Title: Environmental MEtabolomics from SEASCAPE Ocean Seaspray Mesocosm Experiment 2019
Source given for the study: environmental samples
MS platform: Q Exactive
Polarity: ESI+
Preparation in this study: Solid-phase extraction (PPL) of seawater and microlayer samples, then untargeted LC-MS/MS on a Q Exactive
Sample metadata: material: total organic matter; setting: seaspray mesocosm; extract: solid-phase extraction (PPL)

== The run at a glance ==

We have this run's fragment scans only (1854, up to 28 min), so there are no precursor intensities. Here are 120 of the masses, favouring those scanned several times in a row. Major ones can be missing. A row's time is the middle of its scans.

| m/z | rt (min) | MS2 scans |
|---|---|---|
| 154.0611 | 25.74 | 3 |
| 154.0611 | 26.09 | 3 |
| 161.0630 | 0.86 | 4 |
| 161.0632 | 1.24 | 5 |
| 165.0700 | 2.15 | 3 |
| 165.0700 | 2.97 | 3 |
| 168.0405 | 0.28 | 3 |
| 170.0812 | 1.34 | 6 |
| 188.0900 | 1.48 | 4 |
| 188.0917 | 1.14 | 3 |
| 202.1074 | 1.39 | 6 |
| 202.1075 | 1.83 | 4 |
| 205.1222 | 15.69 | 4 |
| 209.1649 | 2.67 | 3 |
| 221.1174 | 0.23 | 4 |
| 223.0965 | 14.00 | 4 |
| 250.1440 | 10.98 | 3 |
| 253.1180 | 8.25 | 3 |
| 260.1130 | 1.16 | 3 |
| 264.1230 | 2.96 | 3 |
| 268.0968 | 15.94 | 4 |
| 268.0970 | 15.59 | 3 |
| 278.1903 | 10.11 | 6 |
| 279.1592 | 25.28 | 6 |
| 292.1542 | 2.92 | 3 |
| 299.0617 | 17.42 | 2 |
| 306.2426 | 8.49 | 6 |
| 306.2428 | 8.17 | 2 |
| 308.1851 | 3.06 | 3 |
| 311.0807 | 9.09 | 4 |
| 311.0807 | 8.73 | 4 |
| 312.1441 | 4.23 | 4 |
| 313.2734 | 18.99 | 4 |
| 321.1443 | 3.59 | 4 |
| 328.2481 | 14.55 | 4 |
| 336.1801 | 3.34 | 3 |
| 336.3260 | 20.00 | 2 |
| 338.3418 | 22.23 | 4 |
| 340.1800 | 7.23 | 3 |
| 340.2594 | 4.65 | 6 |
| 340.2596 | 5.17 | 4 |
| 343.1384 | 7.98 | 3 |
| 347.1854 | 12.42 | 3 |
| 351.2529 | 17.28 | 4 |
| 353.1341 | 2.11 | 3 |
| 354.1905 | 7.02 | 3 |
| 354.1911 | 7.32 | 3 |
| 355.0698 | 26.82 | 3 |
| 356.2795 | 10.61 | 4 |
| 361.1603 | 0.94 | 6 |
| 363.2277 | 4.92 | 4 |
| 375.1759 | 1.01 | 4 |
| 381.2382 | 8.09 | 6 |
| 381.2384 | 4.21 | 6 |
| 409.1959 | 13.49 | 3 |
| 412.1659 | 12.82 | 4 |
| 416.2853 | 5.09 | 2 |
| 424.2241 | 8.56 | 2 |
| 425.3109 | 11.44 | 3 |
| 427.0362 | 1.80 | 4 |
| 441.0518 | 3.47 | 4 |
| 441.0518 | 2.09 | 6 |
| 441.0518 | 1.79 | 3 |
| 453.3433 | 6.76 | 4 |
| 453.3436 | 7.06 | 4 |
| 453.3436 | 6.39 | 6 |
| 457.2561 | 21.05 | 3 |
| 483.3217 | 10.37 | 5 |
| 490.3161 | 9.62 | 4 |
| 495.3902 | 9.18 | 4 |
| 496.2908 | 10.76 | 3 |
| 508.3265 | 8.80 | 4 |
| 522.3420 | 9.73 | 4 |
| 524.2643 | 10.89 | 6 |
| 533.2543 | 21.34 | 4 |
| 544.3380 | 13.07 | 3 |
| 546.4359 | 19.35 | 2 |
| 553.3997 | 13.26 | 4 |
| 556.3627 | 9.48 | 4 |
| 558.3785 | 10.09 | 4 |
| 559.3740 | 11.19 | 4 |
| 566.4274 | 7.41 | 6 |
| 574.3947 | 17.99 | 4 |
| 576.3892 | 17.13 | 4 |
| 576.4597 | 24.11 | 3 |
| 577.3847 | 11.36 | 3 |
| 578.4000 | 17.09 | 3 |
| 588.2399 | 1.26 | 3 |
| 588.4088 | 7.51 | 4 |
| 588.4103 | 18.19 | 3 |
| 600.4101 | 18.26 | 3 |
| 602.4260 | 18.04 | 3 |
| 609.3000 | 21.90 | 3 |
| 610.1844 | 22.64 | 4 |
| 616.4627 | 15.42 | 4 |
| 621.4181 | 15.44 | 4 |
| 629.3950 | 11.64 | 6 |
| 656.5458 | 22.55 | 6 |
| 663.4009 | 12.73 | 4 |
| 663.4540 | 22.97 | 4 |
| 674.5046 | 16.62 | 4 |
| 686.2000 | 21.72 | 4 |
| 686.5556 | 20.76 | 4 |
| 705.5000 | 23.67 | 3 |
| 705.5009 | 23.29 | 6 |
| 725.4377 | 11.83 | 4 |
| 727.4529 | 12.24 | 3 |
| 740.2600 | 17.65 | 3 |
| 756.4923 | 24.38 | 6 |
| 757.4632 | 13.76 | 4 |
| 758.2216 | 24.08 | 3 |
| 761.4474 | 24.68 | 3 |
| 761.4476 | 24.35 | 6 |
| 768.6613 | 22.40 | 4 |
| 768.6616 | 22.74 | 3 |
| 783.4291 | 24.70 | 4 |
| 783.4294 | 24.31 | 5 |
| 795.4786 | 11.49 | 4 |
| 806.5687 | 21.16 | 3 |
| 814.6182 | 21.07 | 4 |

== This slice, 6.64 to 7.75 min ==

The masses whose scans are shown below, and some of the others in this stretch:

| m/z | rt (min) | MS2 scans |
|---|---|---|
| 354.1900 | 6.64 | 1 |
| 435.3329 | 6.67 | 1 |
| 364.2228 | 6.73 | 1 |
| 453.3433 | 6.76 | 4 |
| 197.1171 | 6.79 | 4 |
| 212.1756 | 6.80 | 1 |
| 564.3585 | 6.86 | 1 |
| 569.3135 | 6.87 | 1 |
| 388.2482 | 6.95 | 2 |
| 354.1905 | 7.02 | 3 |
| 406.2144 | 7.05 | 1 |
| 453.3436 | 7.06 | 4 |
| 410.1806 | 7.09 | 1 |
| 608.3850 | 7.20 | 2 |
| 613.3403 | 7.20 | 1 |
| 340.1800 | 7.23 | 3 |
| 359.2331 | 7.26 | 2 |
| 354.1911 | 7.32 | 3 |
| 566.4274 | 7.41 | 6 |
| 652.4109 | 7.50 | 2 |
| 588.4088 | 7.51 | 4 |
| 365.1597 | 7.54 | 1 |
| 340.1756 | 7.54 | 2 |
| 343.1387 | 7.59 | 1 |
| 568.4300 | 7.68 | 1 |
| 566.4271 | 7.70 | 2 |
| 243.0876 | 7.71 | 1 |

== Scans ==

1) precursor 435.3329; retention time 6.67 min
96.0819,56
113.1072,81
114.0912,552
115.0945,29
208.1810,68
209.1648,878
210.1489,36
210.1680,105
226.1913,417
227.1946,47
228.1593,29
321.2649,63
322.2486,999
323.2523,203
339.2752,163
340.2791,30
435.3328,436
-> Best ion formula, uncertain: C24H43N4O3+.
Peaks: 113.1072: C6H13N2+ | 114.0912: C6H12NO+ | 208.1810: C12H22N3+ | 209.1648: C12H21N2O+ | 226.1913: C12H24N3O+ | 321.2649: C18H33N4O+ (loss of C6H10O2) | 322.2486: C18H32N3O2+ (loss of C6H11NO) | 339.2752: C18H35N4O2+ (loss of C6H8O) | 435.3328: C24H43N4O3+ precursor

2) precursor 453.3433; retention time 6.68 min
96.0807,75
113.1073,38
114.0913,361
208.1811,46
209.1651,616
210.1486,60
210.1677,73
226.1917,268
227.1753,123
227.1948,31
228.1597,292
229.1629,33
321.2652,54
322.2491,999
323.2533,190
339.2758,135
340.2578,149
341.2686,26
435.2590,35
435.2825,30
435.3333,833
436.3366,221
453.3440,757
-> Ion formula C24H45N4O4+; adduct and structure open.
Peaks: 96.0807: C6H10N+ | 114.0913: C6H12NO+ | 208.1811: C12H22N3+ | 209.1651: C12H21N2O+ | 210.1486: C12H20NO2+ | 226.1917: C12H24N3O+ | 227.1753: C12H23N2O2+ | 228.1597: C12H22NO3+ | 321.2652: C18H33N4O+ (loss of C6H12O3) | 322.2491: C18H32N3O2+ (loss of C6H13NO2) | 339.2758: C18H35N4O2+ (loss of C6H10O2) | 435.3333: C24H43N4O3+ (loss of H2O) | 453.3440: C24H45N4O4+ precursor

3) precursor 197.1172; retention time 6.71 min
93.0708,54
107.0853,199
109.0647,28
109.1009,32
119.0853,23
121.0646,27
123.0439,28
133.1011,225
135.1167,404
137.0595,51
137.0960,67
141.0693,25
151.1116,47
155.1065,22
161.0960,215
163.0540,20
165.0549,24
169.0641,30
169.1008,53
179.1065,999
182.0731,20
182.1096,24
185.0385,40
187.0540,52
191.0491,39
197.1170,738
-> [M+H]+, C11H16O3, CC1(C)CC(O)CC2(C)OC(=O)C=C12, Loliolide [level 2].
Peaks: 93.0708: C7H9+ (loss of C4H8O3) | 107.0853: C8H11+ (loss of C3H6O3) | 109.0647: C7H9O+ (loss of C4H8O2) | 109.1009: C8H13+ (loss of C3H4O3) | 119.0853: C9H11+ (loss of C2H6O3) | 121.0646: C8H9O+ (loss of C3H8O2) | 123.0439: C7H7O2+ (loss of C4H10O) | 133.1011: C10H13+ (loss of CH2O2 + H2O) | 135.1167: C10H15+ (loss of CH2O3) | 137.0595: C8H9O2+ (loss of C3H8O) | 137.0960: C9H13O+ (loss of C2H4O2) | 151.1116: C10H15O+ (loss of CH2O2) | 161.0960: C11H13O+ (loss of 2 H2O) | 179.1065: C11H15O2+ (loss of H2O) | 197.1170: C11H17O3+ precursor

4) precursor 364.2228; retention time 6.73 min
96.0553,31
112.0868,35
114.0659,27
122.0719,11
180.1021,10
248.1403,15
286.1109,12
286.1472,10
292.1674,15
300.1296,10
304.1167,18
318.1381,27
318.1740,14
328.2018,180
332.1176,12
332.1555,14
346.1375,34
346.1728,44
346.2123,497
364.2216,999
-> Best ion formula, uncertain: C19H30N3O4+.
Peaks: 96.0553: C4H6N3+ | 112.0868: C5H10N3+ | 114.0659: C4H8N3O+ | 328.2018: C19H26N3O2+ (loss of 2 H2O) | 346.2123: C19H28N3O3+ (loss of H2O) | 364.2216: C19H30N3O4+ precursor

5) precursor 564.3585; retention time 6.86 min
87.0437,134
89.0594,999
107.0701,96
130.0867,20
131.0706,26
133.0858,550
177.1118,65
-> Formula C24H50O13, ion [M+NH4]+. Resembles dodecaethylene glycol (OCCOCCOCCOCCOCCOCCOCCOCCOCCOCCOCCOCCO) but not peak for peak; possibly an isomer. Compound class: Organic oxygen compounds > Organooxygen compounds.
Peaks: 87.0437: C4H7O2+ | 89.0594: C4H9O2+ | 131.0706: C6H11O3+ | 133.0858: C6H13O3+ | 177.1118: C8H17O4+

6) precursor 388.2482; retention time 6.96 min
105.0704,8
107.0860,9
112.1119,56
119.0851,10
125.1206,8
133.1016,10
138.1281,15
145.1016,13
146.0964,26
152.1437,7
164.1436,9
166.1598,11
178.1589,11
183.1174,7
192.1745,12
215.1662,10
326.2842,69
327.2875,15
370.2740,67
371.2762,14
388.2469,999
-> Small ions: 164.1436 C11H18N+, 152.1437 C10H18N+, 146.0964 C10H12N+, 138.1281 C9H16N+, 133.1016 C10H13+, 119.0851 C9H11+, 112.1119 C7H14N+.

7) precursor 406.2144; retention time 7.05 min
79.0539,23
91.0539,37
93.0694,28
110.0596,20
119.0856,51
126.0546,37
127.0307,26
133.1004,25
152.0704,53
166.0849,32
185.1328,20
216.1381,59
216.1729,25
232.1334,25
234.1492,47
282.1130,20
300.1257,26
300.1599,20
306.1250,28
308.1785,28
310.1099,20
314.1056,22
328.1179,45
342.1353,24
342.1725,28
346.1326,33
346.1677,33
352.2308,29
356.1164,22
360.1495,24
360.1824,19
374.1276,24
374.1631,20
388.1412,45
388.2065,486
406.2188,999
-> Small ions: 152.0704 C8H10NO2+, 126.0546 C6H8NO2+, 119.0856 C9H11+, 93.0694 C7H9+, 91.0539 C7H7+.

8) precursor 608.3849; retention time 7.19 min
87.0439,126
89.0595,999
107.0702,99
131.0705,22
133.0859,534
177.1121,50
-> [M+NH4]+ of C26H54O14. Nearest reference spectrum HO-PEG13-OH, O(CCOCCOCCO)CCOCCOCCOCCOCCOCCOCCOCCOCCOCCO; the fit is partial, so an isomer is as likely.
Peaks: 87.0439: C4H7O2+ | 89.0595: C4H9O2+ | 133.0859: C6H13O3+ | 177.1121: C8H17O4+

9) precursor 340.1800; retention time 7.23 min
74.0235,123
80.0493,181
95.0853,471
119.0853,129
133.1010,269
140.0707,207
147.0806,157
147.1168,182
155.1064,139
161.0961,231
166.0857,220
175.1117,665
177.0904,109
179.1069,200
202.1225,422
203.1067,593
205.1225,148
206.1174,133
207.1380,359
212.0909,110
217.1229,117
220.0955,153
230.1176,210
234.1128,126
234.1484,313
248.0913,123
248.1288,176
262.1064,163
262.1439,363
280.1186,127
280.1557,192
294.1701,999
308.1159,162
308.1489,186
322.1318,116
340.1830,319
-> Reads as calcium adduct ion (CaC16H30NO4+).

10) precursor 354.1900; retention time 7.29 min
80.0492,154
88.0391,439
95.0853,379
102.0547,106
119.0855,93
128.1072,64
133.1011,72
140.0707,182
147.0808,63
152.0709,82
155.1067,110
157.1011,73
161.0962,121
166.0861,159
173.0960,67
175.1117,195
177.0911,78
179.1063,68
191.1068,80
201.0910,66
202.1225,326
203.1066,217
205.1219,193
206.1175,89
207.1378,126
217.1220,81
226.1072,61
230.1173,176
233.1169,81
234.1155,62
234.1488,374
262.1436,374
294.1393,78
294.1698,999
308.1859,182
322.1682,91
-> C18H28NO6+; most likely C18H27NO6 as [M+H]+. No structure assigned.
Peaks: 80.0492: C5H6N+ | 88.0391: C3H6NO2+ | 95.0853: C7H11+ | 102.0547: C4H8NO2+ | 119.0855: C9H11+ | 128.1072: C7H14NO+ | 133.1011: C10H13+ | 140.0707: C7H10NO2+ | 147.0808: C10H11O+ | 152.0709: C8H10NO2+ | 155.1067: C9H15O2+ (loss of C9H13NO4) | 157.1011: C12H13+ (loss of C6H15NO6) | 161.0962: C11H13O+ (loss of C7H15NO5) | 166.0861: C9H12NO2+ (loss of C9H16O4) | 173.0960: C12H13O+ (loss of C6H15NO5) | 175.1117: C12H15O+ (loss of C6H13NO5) | 177.0911: C11H13O2+ (loss of C7H15NO4) | 179.1063: C11H15O2+ (loss of C7H13NO4) | 191.1068: C12H15O2+ (loss of C6H13NO4) | 202.1225: C13H16NO+ (loss of C5H12O5) | 203.1066: C13H15O2+ (loss of C5H13NO4) | 205.1219: C13H17O2+ (loss of C5H11NO4) | 206.1175: C12H16NO2+ (loss of C6H12O4) | 207.1378: C13H19O2+ (loss of C5H9NO4) | 217.1220: C14H17O2+ (loss of C4H11NO4) | 226.1072: C11H16NO4+ (loss of C7H12O2) | 233.1169: C14H17O3+ (loss of C4H11NO3) | 234.1488: C14H20NO2+ (loss of C4H8O4) | 262.1436: C15H20NO3+ (loss of C3H8O3) | 294.1698: C16H24NO4+ (loss of C2H4O2) | 308.1859: C17H26NO4+ (loss of CH2O2)
Structure candidates for C18H27NO6 [M+H]+, most likely first: COC(=O)CC1C(C(C)=CC=CC(C)C(=O)OC)CNC1C(=O)OC (in silico), p=14% | none of these, p=86%

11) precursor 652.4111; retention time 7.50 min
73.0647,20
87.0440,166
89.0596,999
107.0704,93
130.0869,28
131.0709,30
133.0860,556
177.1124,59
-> Likely HO-PEG14-OH, OCCOCCOCCOCCOCCOCCOCCOCCOCCOCCOCCOCCOCCOCCO (C28H58O15, [M+NH4]+). Class: Organooxygen compounds.
Peaks: 87.0440: C4H7O2+ | 89.0596: C4H9O2+ | 107.0704: C4H11O3+ | 133.0860: C6H13O3+ | 177.1124: C8H17O4+
Structure candidates for C28H58O15 [M+NH4]+, most likely first: HO-PEG14-OH, OCCOCCOCCOCCOCCOCCOCCOCCOCCOCCOCCOCCOCCOCCO, p=86% | none of these, p=14%

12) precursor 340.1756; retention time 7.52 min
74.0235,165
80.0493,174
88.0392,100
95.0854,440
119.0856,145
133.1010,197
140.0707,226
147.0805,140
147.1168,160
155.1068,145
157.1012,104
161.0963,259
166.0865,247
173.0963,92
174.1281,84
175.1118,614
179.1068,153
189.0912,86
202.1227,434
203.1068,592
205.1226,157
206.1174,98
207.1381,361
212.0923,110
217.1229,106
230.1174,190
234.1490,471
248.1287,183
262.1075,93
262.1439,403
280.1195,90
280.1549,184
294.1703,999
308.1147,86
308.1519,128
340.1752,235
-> C17H26NO6+; most likely C17H25NO6 as [M+H]+. No structure assigned. Class: Carboxylic acids and derivatives.
Peaks: 74.0235: C2H4NO2+ | 80.0493: C5H6N+ | 88.0392: C3H6NO2+ | 95.0854: C7H11+ | 119.0856: C9H11+ | 133.1010: C10H13+ | 140.0707: C7H10NO2+ | 147.0805: C10H11O+ (loss of C7H15NO5) | 147.1168: C11H15+ (loss of C6H11NO6) | 155.1068: C9H15O2+ (loss of C8H11NO4) | 157.1012: C12H13+ (loss of C5H13NO6) | 161.0963: C11H13O+ (loss of C6H13NO5) | 166.0865: C9H12NO2+ (loss of C8H14O4) | 173.0963: C12H13O+ (loss of C5H13NO5) | 174.1281: C12H16N+ (loss of C5H10O6) | 175.1118: C12H15O+ (loss of C5H11NO5) | 179.1068: C11H15O2+ (loss of C6H11NO4) | 189.0912: C12H13O2+ (loss of C5H13NO4) | 202.1227: C13H16NO+ (loss of C4H10O5) | 203.1068: C13H15O2+ (loss of C4H11NO4) | 205.1226: C13H17O2+ (loss of C4H9NO4) | 206.1174: C12H16NO2+ (loss of C5H10O4) | 207.1381: C13H19O2+ (loss of C4H7NO4) | 212.0923: C10H14NO4+ (loss of C7H12O2) | 217.1229: C14H17O2+ (loss of C3H9NO4) | 230.1174: C14H16NO2+ | 234.1490: C14H20NO2+ (loss of C3H6O4) | 248.1287: C14H18NO3+ (loss of C3H8O3) | 262.1075: C14H16NO4+ | 262.1439: C15H20NO3+ (loss of C2H6O3) | 280.1549: C15H22NO4+ (loss of C2H4O2) | 294.1703: C16H24NO4+ (loss of CH2O2) | 340.1752: C17H26NO6+ precursor

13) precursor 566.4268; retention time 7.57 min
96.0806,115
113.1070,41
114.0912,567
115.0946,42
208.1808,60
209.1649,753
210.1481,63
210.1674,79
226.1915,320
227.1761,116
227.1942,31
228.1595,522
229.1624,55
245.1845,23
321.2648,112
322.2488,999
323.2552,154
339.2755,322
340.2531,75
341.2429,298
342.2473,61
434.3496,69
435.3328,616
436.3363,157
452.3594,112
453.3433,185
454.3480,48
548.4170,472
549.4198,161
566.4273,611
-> Best ion formula, uncertain: C30H56N5O5+.
Peaks: 96.0806: C6H10N+ | 113.1070: C6H13N2+ | 114.0912: C6H12NO+ | 208.1808: C12H22N3+ | 209.1649: C12H21N2O+ | 210.1481: C12H20NO2+ | 226.1915: C12H24N3O+ | 227.1761: C12H23N2O2+ | 228.1595: C12H22NO3+ | 321.2648: C18H33N4O+ | 322.2488: C18H32N3O2+ | 339.2755: C18H35N4O2+ | 341.2429: C18H33N2O4+ | 434.3496: C24H44N5O2+ (loss of C6H12O3) | 435.3328: C24H43N4O3+ (loss of C6H13NO2) | 452.3594: C24H46N5O3+ (loss of C6H10O2) | 453.3433: C24H45N4O4+ (loss of C6H11NO) | 548.4170: C30H54N5O4+ (loss of H2O) | 566.4273: C30H56N5O5+ precursor
Structure candidates for C30H55N5O5 [M+H]+, most likely first: O=C1CCCCCNC(=O)CCCCCNC(=O)CCCCCNC(=O)CCCCCNC(=O)CCCCCN1, p=11% | N#CCCCCCNC(=O)CCCCCNC(=O)CCCCCNC(=O)CCCCCNC(=O)CCCCCO (in silico), p=7% | none of these, p=82%

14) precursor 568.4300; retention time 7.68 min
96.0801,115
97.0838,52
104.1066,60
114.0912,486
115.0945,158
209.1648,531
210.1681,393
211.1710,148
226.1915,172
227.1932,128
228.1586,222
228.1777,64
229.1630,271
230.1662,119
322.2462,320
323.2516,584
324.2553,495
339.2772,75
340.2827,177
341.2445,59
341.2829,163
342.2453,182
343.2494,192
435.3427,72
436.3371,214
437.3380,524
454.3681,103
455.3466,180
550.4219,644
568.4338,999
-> Small ions: 114.0912 C6H12NO+, 104.1066 C5H14NO+.

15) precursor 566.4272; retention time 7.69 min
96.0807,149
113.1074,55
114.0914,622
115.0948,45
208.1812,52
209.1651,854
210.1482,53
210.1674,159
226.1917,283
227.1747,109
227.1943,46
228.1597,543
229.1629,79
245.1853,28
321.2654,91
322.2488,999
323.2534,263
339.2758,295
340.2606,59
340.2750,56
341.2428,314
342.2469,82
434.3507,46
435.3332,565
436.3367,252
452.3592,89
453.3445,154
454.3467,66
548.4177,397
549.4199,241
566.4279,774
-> Best ion formula, uncertain: C30H56N5O5+.
Peaks: 96.0807: C6H10N+ | 113.1074: C6H13N2+ | 114.0914: C6H12NO+ | 208.1812: C12H22N3+ | 209.1651: C12H21N2O+ | 210.1482: C12H20NO2+ | 226.1917: C12H24N3O+ | 227.1747: C12H23N2O2+ | 228.1597: C12H22NO3+ | 321.2654: C18H33N4O+ | 322.2488: C18H32N3O2+ | 339.2758: C18H35N4O2+ | 341.2428: C18H33N2O4+ | 435.3332: C24H43N4O3+ (loss of C6H13NO2) | 452.3592: C24H46N5O3+ (loss of C6H10O2) | 548.4177: C30H54N5O4+ (loss of H2O) | 566.4279: C30H56N5O5+ precursor
Structure candidates for C30H55N5O5 [M+H]+, most likely first: O=C1CCCCCNC(=O)CCCCCNC(=O)CCCCCNC(=O)CCCCCNC(=O)CCCCCN1, p=11% | N#CCCCCCNC(=O)CCCCCNC(=O)CCCCCNC(=O)CCCCCNC(=O)CCCCCO (in silico), p=7% | none of these, p=82%

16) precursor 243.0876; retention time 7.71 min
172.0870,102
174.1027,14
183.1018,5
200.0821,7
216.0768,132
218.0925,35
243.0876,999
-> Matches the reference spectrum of lumichrome. Formula C12H10N4O2, ion [M+H]+, structure Cc1cc2nc3[nH]c(=O)[nH]c(=O)c3nc2cc1C.
Peaks: 172.0870: C10H10N3+ (loss of C2HNO2) | 200.0821: C11H10N3O+ (loss of HNCO) | 216.0768: C11H10N3O2+ (loss of HCN) | 243.0876: C12H11N4O2+ precursor

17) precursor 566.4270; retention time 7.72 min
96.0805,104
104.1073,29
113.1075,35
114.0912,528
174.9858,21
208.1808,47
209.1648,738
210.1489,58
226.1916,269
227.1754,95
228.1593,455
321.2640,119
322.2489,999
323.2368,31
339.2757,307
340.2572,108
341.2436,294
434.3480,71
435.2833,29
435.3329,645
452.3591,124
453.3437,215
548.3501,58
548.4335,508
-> Best ion formula, uncertain: C30H56N5O5+.
Peaks: 96.0805: C6H10N+ | 114.0912: C6H12NO+ | 208.1808: C12H22N3+ | 209.1648: C12H21N2O+ | 210.1489: C12H20NO2+ | 226.1916: C12H24N3O+ | 227.1754: C12H23N2O2+ | 228.1593: C12H22NO3+ | 322.2489: C18H32N3O2+ | 339.2757: C18H35N4O2+ | 341.2436: C18H33N2O4+ | 434.3480: C24H44N5O2+ (loss of C6H12O3) | 435.3329: C24H43N4O3+ (loss of C6H13NO2) | 452.3591: C24H46N5O3+ (loss of C6H10O2) | 453.3437: C24H45N4O4+ (loss of C6H11NO)
Structure candidates for C30H55N5O5 [M+H]+, most likely first: O=C1CCCCCNC(=O)CCCCCNC(=O)CCCCCNC(=O)CCCCCNC(=O)CCCCCN1, p=11% | N#CCCCCCNC(=O)CCCCCNC(=O)CCCCCNC(=O)CCCCCNC(=O)CCCCCO (in silico), p=7% | none of these, p=82%

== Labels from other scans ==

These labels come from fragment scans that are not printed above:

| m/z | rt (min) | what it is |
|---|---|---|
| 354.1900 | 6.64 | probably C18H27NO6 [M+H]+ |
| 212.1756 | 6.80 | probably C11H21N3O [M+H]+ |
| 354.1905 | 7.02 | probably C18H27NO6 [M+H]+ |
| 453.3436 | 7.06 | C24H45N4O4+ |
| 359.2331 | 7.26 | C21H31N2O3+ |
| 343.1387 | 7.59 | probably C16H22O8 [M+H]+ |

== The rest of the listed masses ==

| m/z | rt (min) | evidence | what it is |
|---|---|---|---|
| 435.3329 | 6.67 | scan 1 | tentatively C24H43N4O3+ |
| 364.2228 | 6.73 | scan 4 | tentatively C19H30N3O4+ |
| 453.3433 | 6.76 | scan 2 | C24H45N4O4+ |
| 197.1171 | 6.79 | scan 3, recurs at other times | putatively Loliolide, C11H16O3 [M+H]+ (perhaps background, or a peak's tail) |
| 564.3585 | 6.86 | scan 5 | tentatively dodecaethylene glycol or an isomer, C24H50O13 [M+NH4]+, usually a lab contaminant |
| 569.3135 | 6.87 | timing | probably [M+Na]+ of the molecule that gives 564.3585 (tentatively dodecaethylene glycol or an isomer), usually a lab contaminant |
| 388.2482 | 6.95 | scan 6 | unassigned |
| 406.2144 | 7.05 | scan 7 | unassigned |
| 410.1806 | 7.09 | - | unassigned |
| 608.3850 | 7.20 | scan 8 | tentatively HO-PEG13-OH or an isomer, C26H54O14 [M+NH4]+, usually a lab contaminant |
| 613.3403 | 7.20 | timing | probably [M+Na]+ of the molecule that gives 608.3850 (tentatively HO-PEG13-OH or an isomer), usually a lab contaminant |
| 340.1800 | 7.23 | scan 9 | probably a calcium adduct ion |
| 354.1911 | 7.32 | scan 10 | probably C18H27NO6 [M+H]+ |
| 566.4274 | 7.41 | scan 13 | tentatively C30H56N5O5+ |
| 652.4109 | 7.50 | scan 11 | likely HO-PEG14-OH, C28H58O15 [M+NH4]+, usually a lab contaminant |
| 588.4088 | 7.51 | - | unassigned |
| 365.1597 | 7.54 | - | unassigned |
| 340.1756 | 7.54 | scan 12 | probably C17H25NO6 [M+H]+ |
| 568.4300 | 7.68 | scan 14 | unassigned |
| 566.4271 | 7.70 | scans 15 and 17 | tentatively C30H56N5O5+ |
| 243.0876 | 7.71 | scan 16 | putatively lumichrome, C12H10N4O2 [M+H]+ |

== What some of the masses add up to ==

- At 6.86 min, 2 masses probably come from one molecule, tentatively dodecaethylene glycol or an isomer (C24H50O13), usually a lab contaminant: 564.3585 [M+NH4]+ and 569.3135 [M+Na]+.
- At 7.20 min, 2 masses probably come from one molecule, tentatively HO-PEG13-OH or an isomer (C26H54O14), usually a lab contaminant: 608.3850 [M+NH4]+ and 613.3403 [M+Na]+.